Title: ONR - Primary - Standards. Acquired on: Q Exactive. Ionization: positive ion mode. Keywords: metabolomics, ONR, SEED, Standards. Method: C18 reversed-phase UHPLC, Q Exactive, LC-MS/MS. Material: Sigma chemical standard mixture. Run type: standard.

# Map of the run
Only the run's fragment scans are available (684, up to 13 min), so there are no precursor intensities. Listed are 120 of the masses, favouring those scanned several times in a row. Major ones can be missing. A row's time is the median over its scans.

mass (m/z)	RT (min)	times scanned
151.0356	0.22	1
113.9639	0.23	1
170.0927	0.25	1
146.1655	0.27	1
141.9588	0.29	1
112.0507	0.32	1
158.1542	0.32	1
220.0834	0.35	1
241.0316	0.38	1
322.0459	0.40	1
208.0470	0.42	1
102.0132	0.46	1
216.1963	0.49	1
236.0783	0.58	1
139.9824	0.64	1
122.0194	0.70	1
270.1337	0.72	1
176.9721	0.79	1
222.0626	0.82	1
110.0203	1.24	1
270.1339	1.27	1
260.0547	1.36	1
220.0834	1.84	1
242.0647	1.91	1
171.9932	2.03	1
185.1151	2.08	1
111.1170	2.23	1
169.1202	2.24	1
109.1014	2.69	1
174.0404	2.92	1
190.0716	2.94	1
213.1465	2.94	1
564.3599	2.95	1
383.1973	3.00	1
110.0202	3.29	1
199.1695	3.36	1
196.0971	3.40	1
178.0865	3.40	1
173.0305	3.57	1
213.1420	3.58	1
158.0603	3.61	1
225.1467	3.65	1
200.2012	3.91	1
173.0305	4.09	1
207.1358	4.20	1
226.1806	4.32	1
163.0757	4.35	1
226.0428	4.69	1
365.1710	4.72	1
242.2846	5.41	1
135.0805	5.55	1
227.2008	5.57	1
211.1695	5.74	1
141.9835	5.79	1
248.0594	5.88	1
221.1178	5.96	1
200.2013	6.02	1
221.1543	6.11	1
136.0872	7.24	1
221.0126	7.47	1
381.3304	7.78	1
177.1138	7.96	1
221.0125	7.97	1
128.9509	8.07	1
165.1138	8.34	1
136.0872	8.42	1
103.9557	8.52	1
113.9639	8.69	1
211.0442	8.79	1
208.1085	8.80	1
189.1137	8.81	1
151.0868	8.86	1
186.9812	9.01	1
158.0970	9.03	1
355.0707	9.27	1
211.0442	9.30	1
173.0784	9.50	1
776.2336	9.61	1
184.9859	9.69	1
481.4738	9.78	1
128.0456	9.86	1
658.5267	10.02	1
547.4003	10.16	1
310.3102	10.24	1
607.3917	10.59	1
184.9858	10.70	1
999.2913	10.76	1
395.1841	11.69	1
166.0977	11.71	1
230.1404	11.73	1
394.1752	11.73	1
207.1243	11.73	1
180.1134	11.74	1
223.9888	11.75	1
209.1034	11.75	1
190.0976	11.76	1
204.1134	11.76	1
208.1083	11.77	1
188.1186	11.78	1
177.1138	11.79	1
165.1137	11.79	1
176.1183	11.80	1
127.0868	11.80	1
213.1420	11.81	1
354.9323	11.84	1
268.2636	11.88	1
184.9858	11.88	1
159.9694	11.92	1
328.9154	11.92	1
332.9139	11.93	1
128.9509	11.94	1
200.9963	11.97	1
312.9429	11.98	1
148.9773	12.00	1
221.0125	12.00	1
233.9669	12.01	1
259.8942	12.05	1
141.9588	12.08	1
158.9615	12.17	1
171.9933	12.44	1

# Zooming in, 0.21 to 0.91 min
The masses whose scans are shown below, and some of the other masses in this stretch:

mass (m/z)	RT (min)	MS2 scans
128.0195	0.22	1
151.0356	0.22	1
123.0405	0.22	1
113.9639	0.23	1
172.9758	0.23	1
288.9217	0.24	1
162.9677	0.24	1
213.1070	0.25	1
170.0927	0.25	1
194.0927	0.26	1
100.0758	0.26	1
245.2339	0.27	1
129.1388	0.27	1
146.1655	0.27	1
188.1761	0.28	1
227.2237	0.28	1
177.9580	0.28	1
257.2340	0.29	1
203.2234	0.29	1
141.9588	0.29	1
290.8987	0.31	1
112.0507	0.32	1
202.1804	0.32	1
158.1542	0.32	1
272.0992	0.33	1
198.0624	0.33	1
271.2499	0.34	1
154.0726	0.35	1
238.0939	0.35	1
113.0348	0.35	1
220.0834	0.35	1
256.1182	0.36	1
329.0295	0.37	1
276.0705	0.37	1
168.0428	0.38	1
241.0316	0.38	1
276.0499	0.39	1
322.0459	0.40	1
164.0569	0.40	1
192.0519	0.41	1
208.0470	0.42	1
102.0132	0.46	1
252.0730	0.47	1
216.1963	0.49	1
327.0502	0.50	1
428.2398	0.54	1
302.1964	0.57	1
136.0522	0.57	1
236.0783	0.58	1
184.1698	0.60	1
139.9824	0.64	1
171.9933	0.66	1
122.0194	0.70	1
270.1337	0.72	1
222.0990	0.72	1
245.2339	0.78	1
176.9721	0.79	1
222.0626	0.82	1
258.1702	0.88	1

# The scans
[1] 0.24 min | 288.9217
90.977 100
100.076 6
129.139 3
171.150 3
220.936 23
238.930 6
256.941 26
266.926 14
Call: Reads as inorganic or metal-containing ion.

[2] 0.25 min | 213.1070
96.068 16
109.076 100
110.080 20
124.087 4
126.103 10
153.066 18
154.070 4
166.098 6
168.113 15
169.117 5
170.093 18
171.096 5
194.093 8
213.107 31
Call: No formula scored well. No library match.

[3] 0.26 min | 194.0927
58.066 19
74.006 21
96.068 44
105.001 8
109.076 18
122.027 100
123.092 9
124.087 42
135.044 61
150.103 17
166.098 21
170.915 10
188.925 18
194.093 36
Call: Best ion formula, uncertain: C9H12N3O2+.
Peaks:
- 58.066 C3H8N+ (loss of C6H4N2O2)
- 109.076 C6H9N2+ (loss of C3H3NO2)
- 123.092 C7H11N2+ (loss of C2HNO2)
- 124.087 C6H10N3+ (loss of C3H2O2)
- 135.044 C8H7O2+ (loss of CH5N3)
- 150.103 C8H12N3+ (loss of CO2)
- 166.098 C8H12N3O+ (loss of CO)
- 194.093 C9H12N3O2+ precursor

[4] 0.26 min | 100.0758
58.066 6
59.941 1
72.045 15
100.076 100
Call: Likely formula C5H9NO ([M+H]+, ion C5H10NO+).
Peaks:
- 58.066 C3H8N+ (loss of C2H2O)
- 72.045 C3H6NO+ (loss of C2H4)
- 100.076 C5H10NO+ precursor
Candidates for C5H9NO [M+H]+, with the chance of each:
- Butyl isocyanate, CCCCN=C=O: 0.21
- 1-(oxiran-2-yl)azetidine, C1CN(C2CO2)C1: 0.11
- 1-ethylazetidin-2-one, CCN1CCC1=O: 0.05
- other: 0.63

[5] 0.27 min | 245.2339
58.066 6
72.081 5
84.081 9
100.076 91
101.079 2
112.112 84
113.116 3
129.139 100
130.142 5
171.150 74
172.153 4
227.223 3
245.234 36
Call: Putatively N1-acetylspermine (C12H28N4O, [M+H]+): CC(O)=NCCCNCCCCNCCCN. Class: Carboxylic acids and derivatives.
Peaks:
- 58.066 C3H8N+ (loss of C9H21N3O)
- 72.081 C4H10N+ (loss of C8H19N3O)
- 84.081 C5H10N+ (loss of C7H19N3O)
- 100.076 C5H10NO+ (piece *CCCN=C(C)O)
- 112.112 C7H14N+ (loss of C5H15N3O)
- 129.139 C7H17N2+ (piece *CCCCNCCCN)
- 171.150 C9H19N2O+ (piece *CCCCNCCCN=C(C)O)
- 227.223 C12H27N4+ (loss of H2O)
- 245.234 C12H29N4O+ precursor

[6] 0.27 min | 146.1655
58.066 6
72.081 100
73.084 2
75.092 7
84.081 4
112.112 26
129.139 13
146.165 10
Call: [M+H]+, C7H19N3, N(CCCN)CCCCN, spermidine [level 2]. Class: Organic nitrogen compounds > Organonitrogen compounds.
Peaks:
- 58.066 C3H8N+ (loss of C4H12N2)
- 72.081 C4H10N+ (piece *CCCCN)
- 75.092 C3H11N2+ (loss of C4H9N)
- 129.139 C7H17N2+ (loss of NH3)
- 146.165 C7H20N3+ precursor

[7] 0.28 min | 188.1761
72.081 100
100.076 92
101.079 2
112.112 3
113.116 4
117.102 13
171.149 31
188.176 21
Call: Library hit: N1-Acetylspermidine; C9H21N3O; [M+H]+; CC(=O)NCCCNCCCCN. (Organic acids and derivatives > Carboximidic acids and derivatives).
Peaks:
- 72.081 C4H10N+ (piece *CCCCN)
- 100.076 C5H10NO+ (piece *CCCNC(C)=O)
- 112.112 C7H14N+ (loss of C2H8N2O)
- 117.102 C5H13N2O+ (piece *NCCCNC(C)=O)
- 171.149 C9H19N2O+ (loss of NH3)
- 188.176 C9H22N3O+ precursor

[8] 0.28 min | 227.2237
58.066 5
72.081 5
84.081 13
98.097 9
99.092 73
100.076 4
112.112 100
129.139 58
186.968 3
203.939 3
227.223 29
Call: The ion is C12H27N4+.
Peaks:
- 58.066 C3H8N+ (loss of C9H19N3)
- 72.081 C4H10N+ (loss of C8H17N3)
- 84.081 C5H10N+ (loss of C7H17N3)
- 98.097 C6H12N+ (loss of C6H15N3)
- 99.092 C5H11N2+ (loss of C7H16N2)
- 112.112 C7H14N+ (loss of C5H13N3)
- 129.139 C7H17N2+ (loss of C5H10N2)
- 227.223 C12H27N4+ precursor

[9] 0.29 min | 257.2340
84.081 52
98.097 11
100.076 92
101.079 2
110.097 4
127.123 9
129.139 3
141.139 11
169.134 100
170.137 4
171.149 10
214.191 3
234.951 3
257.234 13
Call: Likely formula C13H28N4O ([M+H]+, ion C13H29N4O+).
Peaks:
- 84.081 C5H10N+ (loss of C8H19N3O)
- 98.097 C6H12N+ (loss of C7H17N3O)
- 100.076 C5H10NO+ (loss of C8H19N3)
- 127.123 C7H15N2+ (loss of C6H14N2O)
- 141.139 C8H17N2+ (loss of C5H12N2O)
- 169.134 C9H17N2O+ (loss of C4H12N2)
- 171.149 C9H19N2O+ (loss of C4H10N2)
- 257.234 C13H29N4O+ precursor

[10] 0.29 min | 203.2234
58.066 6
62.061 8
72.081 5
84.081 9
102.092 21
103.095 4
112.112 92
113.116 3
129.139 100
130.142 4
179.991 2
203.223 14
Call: Spermine, C10H26N4, [M+H]+, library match (level 2). SMILES NCCCNCCCCNCCCN. Compound class: Organic nitrogen compounds / Organonitrogen compounds.
Peaks:
- 58.066 C3H8N+ (loss of C7H19N3)
- 72.081 C4H10N+ (loss of C6H17N3)
- 84.081 C5H10N+
- 129.139 C7H17N2+ (piece *CCCCNCCCN)
- 203.223 C10H27N4+ precursor

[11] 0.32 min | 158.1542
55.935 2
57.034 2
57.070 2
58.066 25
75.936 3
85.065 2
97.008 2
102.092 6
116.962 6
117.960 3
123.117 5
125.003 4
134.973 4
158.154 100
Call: Likely formula C9H19NO ([M+H]+, ion C9H20NO+). Likely class: Piperidines.
Peaks:
- 57.034 C3H5O+ (loss of C6H15N)
- 57.070 C4H9+ (loss of C5H11NO)
- 58.066 C3H8N+ (loss of C6H12O)
- 85.065 C5H9O+ (loss of C4H11N)
- 102.092 C5H12NO+ (loss of C4H8)
- 123.117 C9H15+ (loss of H2O + NH3)
- 158.154 C9H20NO+ precursor
Candidates for C9H19NO [M+H]+, with the chance of each:
- 2,2,6,6-Tetramethyl-4-piperidinol, CC1(C)CC(O)CC(C)(C)N1: 0.38
- other: 0.62

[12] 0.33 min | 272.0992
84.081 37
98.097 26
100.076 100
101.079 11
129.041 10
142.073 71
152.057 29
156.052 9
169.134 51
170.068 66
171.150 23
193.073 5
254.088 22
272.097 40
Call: Neutral losses: H2O to 254.088. No formula scored well. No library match.

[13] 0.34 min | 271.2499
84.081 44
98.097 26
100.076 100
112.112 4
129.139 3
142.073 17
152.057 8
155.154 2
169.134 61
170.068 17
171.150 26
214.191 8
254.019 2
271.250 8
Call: Likely formula C14H30N4O ([M+H]+, ion C14H31N4O+).
Peaks:
- 84.081 C5H10N+ (loss of C9H21N3O)
- 98.097 C6H12N+ (loss of C8H19N3O)
- 100.076 C5H10NO+ (loss of C9H21N3)
- 169.134 C9H17N2O+ (loss of C5H14N2)
- 171.150 C9H19N2O+ (loss of C5H12N2)
- 214.191 C11H24N3O+ (loss of C3H7N)
- 271.250 C14H31N4O+ precursor

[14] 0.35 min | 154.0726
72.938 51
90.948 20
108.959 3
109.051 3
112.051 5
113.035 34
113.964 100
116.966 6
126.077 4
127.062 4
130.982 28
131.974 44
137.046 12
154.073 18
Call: Best ion formula, uncertain: C5H8N5O+. Some main peaks are unassigned, so the spectrum may be mixed.

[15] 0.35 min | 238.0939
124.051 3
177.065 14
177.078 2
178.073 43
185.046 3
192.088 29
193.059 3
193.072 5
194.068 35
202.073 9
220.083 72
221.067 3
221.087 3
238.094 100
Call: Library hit: Biopterin; C9H11N5O3; [M+H]+; CC(O)C(O)c1cnc2[nH]c(N)nc(=O)c2n1. Class: Pteridines and derivatives.
Peaks:
- 124.051 C5H6N3O+ (loss of C4H6N2O2)
- 177.065 C7H7N5O+•
- 178.073 C7H8N5O+ (loss of C2H4O2)
- 185.046 C9H5N4O+ (loss of 2 H2O + NH3)
- 192.088 C8H10N5O+ (loss of CH2O2)
- 193.072 C8H9N4O2+ (loss of CH3NO)
- 194.068 C7H8N5O2+ (loss of C2H4O)
- 202.073 C9H8N5O+ (loss of 2 H2O)
- 220.083 C9H10N5O2+ (loss of H2O)
- 221.067 C9H9N4O3+ (loss of NH3)
- 238.094 C9H12N5O3+ precursor

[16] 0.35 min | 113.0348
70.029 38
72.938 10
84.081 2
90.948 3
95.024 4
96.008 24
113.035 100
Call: Neutral formula C4H4N2O2 ([M+H]+); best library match Uracil, SMILES O=c1cc[nH]c(=O)[nH]1. Belongs to Organoheterocyclic compounds / Diazines.
Peaks:
- 70.029 C3H4NO+ (loss of HNCO)
- 95.024 C4H3N2O+ (loss of H2O)
- 96.008 C4H2NO2+ (loss of NH3)
- 113.035 C4H5N2O2+ precursor

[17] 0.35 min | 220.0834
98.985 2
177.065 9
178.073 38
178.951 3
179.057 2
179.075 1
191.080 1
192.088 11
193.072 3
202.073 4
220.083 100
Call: Comes out with scan 15, and the two masses fit one molecule, C9H11N5O3, as [M+H]+ there and [M+H-H2O]+ here. That would make the ion C9H10N5O2+.
Peaks:
- 177.065 C7H7N5O+•
- 178.073 C7H8N5O+ (loss of C2H2O)
- 179.057 C7H7N4O2+ (loss of C2H3N)
- 192.088 C8H10N5O+ (loss of CO)
- 193.072 C8H9N4O2+ (loss of HCN)
- 202.073 C9H8N5O+ (loss of H2O)
- 220.083 C9H10N5O2+ precursor

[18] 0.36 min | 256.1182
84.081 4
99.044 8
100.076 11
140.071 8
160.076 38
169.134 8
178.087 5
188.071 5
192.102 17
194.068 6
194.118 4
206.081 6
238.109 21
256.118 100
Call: Likely formula C12H17NO5 ([M+H]+, ion C12H18NO5+).
Peaks:
- 84.081 C5H10N+ (loss of C7H8O5)
- 99.044 C5H7O2+ (loss of C7H11NO3)
- 100.076 C5H10NO+ (loss of C7H8O4)
- 140.071 C7H10NO2+ (loss of C5H8O3)
- 160.076 C10H10NO+
- 178.087 C10H12NO2+ (loss of C2H6O3)
- 188.071 C11H10NO2+
- 192.102 C11H14NO2+ (loss of CH2O2 + H2O)
- 194.118 C11H16NO2+ (loss of CH2O3)
- 206.081 C11H12NO3+
- 256.118 C12H18NO5+ precursor

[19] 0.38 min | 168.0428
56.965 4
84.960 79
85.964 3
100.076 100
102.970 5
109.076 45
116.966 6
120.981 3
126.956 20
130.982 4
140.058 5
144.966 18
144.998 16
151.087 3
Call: No formula scored well. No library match.

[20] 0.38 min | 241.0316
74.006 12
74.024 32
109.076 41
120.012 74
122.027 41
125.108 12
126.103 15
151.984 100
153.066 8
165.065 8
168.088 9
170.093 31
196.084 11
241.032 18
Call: [M+H]+ of C6H12N2O4S2. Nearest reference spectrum Cystine, NC(CSSCC(N)C(=O)O)C(=O)O; the fit is partial, so an isomer is as likely. (Organic acids and derivatives > Carboxylic acids and derivatives).
Peaks:
- 74.006 C2H4NS+ (loss of C4H9NO4S)
- 74.024 C2H4NO2+ (loss of C4H9NO2S2)
- 120.012 C3H6NO2S+ (loss of C3H7NO2S)
- 122.027 C3H8NO2S+ (loss of C3H5NO2S)
- 151.984 C3H6NO2S2+ (loss of C3H7NO2)
- 241.032 C6H13N2O4S2+ precursor

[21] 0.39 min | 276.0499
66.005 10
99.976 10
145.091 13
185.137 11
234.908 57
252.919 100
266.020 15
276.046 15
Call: Elutes with scan 15, and the two masses fit one molecule, C9H11N5O3, as [M+H]+ there and [M+K]+ here. That would make the ion C9H11KN5O3+.

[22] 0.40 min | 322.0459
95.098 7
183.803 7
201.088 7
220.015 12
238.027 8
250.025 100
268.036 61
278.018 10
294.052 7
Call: Candidate ion formulas, none certain: C12H14NNaO6P+ 0.08. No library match.

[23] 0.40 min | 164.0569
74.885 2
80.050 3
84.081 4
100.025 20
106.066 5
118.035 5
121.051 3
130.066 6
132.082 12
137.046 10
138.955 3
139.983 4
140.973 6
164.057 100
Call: Likely formula C6H5N5O ([M+H]+, ion C6H6N5O+).

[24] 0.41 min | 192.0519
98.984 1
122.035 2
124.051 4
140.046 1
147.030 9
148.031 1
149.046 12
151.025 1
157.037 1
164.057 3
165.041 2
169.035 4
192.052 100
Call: Likely formula C7H5N5O2 ([M+H]+, ion C7H6N5O2+).
Peaks:
- 122.035 C5H4N3O+ (loss of C2H2N2O)
- 124.051 C5H6N3O+ (loss of C2N2O)
- 149.046 C6H5N4O+ (loss of HNCO)
- 151.025 C5H3N4O2+ (loss of C2H3N)
- 164.057 C6H6N5O+ (loss of CO)
- 165.041 C6H5N4O2+ (loss of HCN)
- 192.052 C7H6N5O2+ precursor
Candidates for C7H5N5O2 [M+H]+, with the chance of each:
- 7-amino-8H-pyrazino[2,3-e][1,3]diazepine-5,9-dione, Nc1nc(=O)c2nccnc2c(=O)[nH]1: 0.17
- 2-amino-4-oxo-1H-pteridine-6-carbaldehyde, Nc1nc(=O)c2nc(C=O)cnc2[nH]1: 0.15
- ADG, NC(=O)C1=C2C(=O)N=C(N)N=C2N=C1: 0.09
- other: 0.59

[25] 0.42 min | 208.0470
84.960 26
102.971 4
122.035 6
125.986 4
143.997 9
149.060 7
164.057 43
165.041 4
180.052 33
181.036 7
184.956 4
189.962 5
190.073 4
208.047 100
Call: Best ion formula, uncertain: C7H6N5O3+. The call may need more than this one scan.
Peaks:
- 122.035 C5H4N3O+ (loss of C2H2N2O2)
- 164.057 C6H6N5O+ (loss of CO2)
- 165.041 C6H5N4O2+ (loss of HNCO)
- 180.052 C6H6N5O2+ (loss of CO)
- 181.036 C6H5N4O3+ (loss of HCN)
- 208.047 C7H6N5O3+ precursor
Candidates for C7H5N5O3 [M+H]+, with the chance of each:
- Pterin-6-carboxylic acid, N=c1nc(O)c2nc(C(=O)O)cnc2[nH]1: 0.42
- 2-amino-4-hydroxypteridine-7-carboxylic acid, Nc1nc(O)c2ncc(C(=O)O)nc2n1: 0.18
- other: 0.40

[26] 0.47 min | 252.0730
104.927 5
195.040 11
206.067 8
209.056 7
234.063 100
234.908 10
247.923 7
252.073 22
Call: Best ion formula, uncertain: C9H10N5O4+.
Peaks:
- 195.040 C8H7N2O4+ (loss of CH3N3)
- 206.067 C8H8N5O2+ (loss of CH2O2)
- 234.063 C9H8N5O3+ (loss of H2O)
- 252.073 C9H10N5O4+ precursor
Candidates for C9H9N5O4 [M+H]+, with the chance of each:
- CC(C(=O)O)c1nc2c(=O)[nH]c(N)nc2[nH]c1=O: 0.23
- Nc1nc2[nH]nc(CCC(=O)O)c(=O)c2c(=O)[nH]1: 0.08
- 2-(9H-purin-6-ylamino)butanedioic acid, O=C(O)CC(Nc1ncnc2[nH]cnc12)C(=O)O: 0.07
- other: 0.62

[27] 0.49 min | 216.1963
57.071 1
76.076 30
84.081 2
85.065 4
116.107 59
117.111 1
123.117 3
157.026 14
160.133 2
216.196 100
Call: Likely formula C12H25NO2 ([M+H]+, ion C12H26NO2+).
Peaks:
- 76.076 C3H10NO+ (loss of C9H16O)
- 85.065 C5H9O+ (loss of C7H17NO)
- 116.107 C6H14NO+ (loss of C6H12O)
- 123.117 C9H15+
- 216.196 C12H26NO2+ precursor

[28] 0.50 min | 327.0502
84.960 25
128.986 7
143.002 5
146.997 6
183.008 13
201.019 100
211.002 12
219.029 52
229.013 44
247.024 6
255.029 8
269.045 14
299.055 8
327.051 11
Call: Reads as metal adduct ion.

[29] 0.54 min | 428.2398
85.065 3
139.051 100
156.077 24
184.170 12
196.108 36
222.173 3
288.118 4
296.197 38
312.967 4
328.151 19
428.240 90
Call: Neutral losses: C5H8O4 to 296.197. No formula scored well. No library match.

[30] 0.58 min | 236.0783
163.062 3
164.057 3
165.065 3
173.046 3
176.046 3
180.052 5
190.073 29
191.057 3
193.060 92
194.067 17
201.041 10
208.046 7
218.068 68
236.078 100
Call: Likely formula C9H9N5O3 ([M+H]+, ion C9H10N5O3+). Likely class: Pteridines and derivatives.
Peaks:
- 180.052 C6H6N5O2+ (loss of C3H4O)
- 190.073 C8H8N5O+ (loss of CH2O2)
- 193.060 C7H7N5O2+•
- 194.067 C7H8N5O2+ (loss of C2H2O)
- 201.041 C9H5N4O2+ (loss of H2O + NH3)
- 208.046 C7H6N5O3+ (loss of C2H4)
- 218.068 C9H8N5O2+ (loss of H2O)
- 236.078 C9H10N5O3+ precursor
Candidates for C9H9N5O3 [M+H]+, with the chance of each:
- 2-amino-6-(1-hydroxy-2-oxopropyl)-3H-pteridin-4-one, CC(=O)C(O)c1cnc2nc(N)[nH]c(=O)c2n1: 0.25
- CC(O)=Cc1nc2c(=O)[nH]c(N)nc2[nH]c1=O: 0.07
- other: 0.68

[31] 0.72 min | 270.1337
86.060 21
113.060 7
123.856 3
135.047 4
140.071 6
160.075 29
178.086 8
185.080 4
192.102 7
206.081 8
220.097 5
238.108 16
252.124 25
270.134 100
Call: Likely formula C13H19NO5 ([M+H]+, ion C13H20NO5+).
Peaks:
- 86.060 C4H8NO+ (loss of C9H12O4)
- 113.060 C6H9O2+ (loss of C7H11NO3)
- 140.071 C7H10NO2+ (loss of C6H10O3)
- 160.075 C10H10NO+
- 178.086 C10H12NO2+ (loss of C3H8O3)
- 185.080 C9H13O4+ (loss of C4H7NO)
- 192.102 C11H14NO2+ (loss of C2H6O3)
- 206.081 C11H12NO3+
- 220.097 C12H14NO3+
- 238.108 C12H16NO4+ (loss of CH4O)
- 252.124 C13H18NO4+ (loss of H2O)
- 270.134 C13H20NO5+ precursor

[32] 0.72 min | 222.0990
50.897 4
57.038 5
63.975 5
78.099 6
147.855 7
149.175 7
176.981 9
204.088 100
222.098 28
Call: Best ion formula, uncertain: C9H12N5O2+.
Peaks:
- 204.088 C9H10N5O+ (loss of H2O)
- 222.098 C9H12N5O2+ precursor

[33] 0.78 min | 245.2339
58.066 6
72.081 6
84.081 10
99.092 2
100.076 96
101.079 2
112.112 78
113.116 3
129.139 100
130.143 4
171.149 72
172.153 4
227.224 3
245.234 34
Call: [M+H]+, C12H28N4O, C(CCNCCCN)CNCCCN=C(C)O, N1-acetylspermine [level 2]. Belongs to Carboxylic acids and derivatives.
Peaks:
- 58.066 C3H8N+ (loss of C9H21N3O)
- 72.081 C4H10N+ (loss of C8H19N3O)
- 84.081 C5H10N+ (loss of C7H19N3O)
- 99.092 C5H11N2+ (loss of C7H18N2O)
- 100.076 C5H10NO+ (piece *CCCN=C(C)O)
- 112.112 C7H14N+ (loss of C5H15N3O)
- 129.139 C7H17N2+ (piece *CCCCNCCCN)
- 171.149 C9H19N2O+ (piece *CCCCNCCCN=C(C)O)
- 227.224 C12H27N4+ (loss of H2O)
- 245.234 C12H29N4O+ precursor

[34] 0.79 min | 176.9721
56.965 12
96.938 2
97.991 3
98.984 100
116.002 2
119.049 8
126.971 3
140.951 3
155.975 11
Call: Reads as inorganic or metal-containing ion.

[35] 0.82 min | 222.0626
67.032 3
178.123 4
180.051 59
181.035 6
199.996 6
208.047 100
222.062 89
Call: Tentatively COC(=O)c1cnc2nc(N)[nH]c(=O)c2n1 or a related isomer (C8H7N5O3, [M+H]+). Likely class: Pteridines and derivatives.
Peaks:
- 180.051 C6H6N5O2+ (loss of C2H2O)
- 181.035 C6H5N4O3+ (loss of C2H3N)
- 208.047 C7H6N5O3+ (loss of CH2)
- 222.062 C8H8N5O3+ precursor
Candidates for C8H7N5O3 [M+H]+, with the chance of each:
- COC(=O)c1cnc2nc(N)[nH]c(=O)c2n1: 0.33
- other: 0.67

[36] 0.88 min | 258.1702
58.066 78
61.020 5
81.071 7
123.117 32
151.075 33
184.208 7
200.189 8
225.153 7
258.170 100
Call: Likely formula C13H23NO4 ([M+H]+, ion C13H24NO4+).
Peaks:
- 58.066 C3H8N+
- 81.071 C6H9+ (loss of C7H15NO4)
- 123.117 C9H15+ (loss of C4H9NO4)
- 258.170 C13H24NO4+ precursor
Candidates for C13H23NO4 [M+H]+, with the chance of each:
- 4-oxo-4-(2,2,6,6-tetramethylpiperidin-4-yl)oxybutanoic acid, CC1(C)CC(OC(=O)CCC(=O)O)CC(C)(C)N1: 0.39
- COC(=O)CC(=O)OC1CC(C)(C)NC(C)(C)C1: 0.07
- other: 0.54

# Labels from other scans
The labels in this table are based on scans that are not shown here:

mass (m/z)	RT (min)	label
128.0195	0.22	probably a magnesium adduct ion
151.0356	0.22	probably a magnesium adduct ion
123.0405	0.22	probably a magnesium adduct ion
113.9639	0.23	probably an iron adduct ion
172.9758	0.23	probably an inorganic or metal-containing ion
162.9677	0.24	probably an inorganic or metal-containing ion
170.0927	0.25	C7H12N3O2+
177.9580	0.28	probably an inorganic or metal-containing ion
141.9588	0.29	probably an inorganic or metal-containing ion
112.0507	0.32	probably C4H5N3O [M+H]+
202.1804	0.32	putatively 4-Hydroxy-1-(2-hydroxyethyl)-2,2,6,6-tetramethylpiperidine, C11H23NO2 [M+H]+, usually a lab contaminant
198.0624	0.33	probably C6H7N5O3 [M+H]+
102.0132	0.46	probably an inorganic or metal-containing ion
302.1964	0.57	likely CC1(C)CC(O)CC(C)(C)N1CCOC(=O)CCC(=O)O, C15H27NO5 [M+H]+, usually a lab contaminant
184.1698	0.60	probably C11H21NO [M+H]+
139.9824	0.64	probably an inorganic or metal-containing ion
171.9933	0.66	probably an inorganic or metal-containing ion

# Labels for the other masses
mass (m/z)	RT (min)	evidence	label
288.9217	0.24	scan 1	probably an inorganic or metal-containing ion
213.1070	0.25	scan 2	unlabelled
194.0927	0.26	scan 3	tentatively C9H12N3O2+
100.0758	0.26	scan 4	probably C5H9NO [M+H]+
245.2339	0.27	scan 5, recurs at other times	putatively N1-acetylspermine, C12H28N4O [M+H]+ (perhaps background, or a peak's tail)
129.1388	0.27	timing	probably [M+H-NH3]+ of the molecule that gives 146.1655 (putatively spermidine)
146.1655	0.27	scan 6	putatively spermidine, C7H19N3 [M+H]+
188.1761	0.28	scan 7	putatively N1-Acetylspermidine, C9H21N3O [M+H]+
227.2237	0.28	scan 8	C12H27N4+
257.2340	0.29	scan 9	probably C13H28N4O [M+H]+
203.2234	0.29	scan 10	putatively Spermine, C10H26N4 [M+H]+
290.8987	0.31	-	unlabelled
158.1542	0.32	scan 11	probably C9H19NO [M+H]+
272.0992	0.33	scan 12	unlabelled
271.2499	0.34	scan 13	probably C14H30N4O [M+H]+
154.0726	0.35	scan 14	tentatively C5H8N5O+ (the spectrum may be mixed)
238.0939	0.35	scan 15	putatively Biopterin, C9H11N5O3 [M+H]+
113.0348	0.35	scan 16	putatively Uracil, C4H4N2O2 [M+H]+
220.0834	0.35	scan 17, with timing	probably [M+H-H2O]+ of the molecule that gives 238.0939 (putatively Biopterin)
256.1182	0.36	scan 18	probably C12H17NO5 [M+H]+
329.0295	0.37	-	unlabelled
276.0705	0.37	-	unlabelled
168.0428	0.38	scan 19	unlabelled
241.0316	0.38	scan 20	tentatively Cystine or an isomer, C6H12N2O4S2 [M+H]+
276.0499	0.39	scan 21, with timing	probably [M+K]+ of the molecule that gives 238.0939 (putatively Biopterin)
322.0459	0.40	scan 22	unlabelled
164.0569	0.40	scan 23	probably C6H5N5O [M+H]+
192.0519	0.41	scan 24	probably C7H5N5O2 [M+H]+
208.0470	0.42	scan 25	tentatively C7H6N5O3+
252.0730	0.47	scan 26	tentatively C9H10N5O4+
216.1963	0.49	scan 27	probably C12H25NO2 [M+H]+
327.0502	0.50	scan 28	probably a metal adduct ion
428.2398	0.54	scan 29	unlabelled
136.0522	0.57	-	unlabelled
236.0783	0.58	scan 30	probably C9H9N5O3 [M+H]+
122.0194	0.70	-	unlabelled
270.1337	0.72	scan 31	probably C13H19NO5 [M+H]+
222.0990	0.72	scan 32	tentatively C9H12N5O2+
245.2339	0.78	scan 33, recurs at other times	putatively N1-acetylspermine, C12H28N4O [M+H]+ (perhaps background, or a peak's tail)
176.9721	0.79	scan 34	probably an inorganic or metal-containing ion
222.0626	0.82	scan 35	tentatively COC(=O)c1cnc2nc(N)[nH]c(=O)c2n1 or an isomer, C8H7N5O3 [M+H]+
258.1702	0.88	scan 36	probably C13H23NO4 [M+H]+

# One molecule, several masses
- At 0.27 min, 2 masses probably come from one molecule, putatively spermidine (C7H19N3): 146.1655 [M+H]+ and 129.1388 [M+H-NH3]+.
- At 0.35 min, 3 masses probably come from one molecule, putatively Biopterin (C9H11N5O3): 238.0939 [M+H]+, 276.0499 [M+K]+ and 220.0834 [M+H-H2O]+.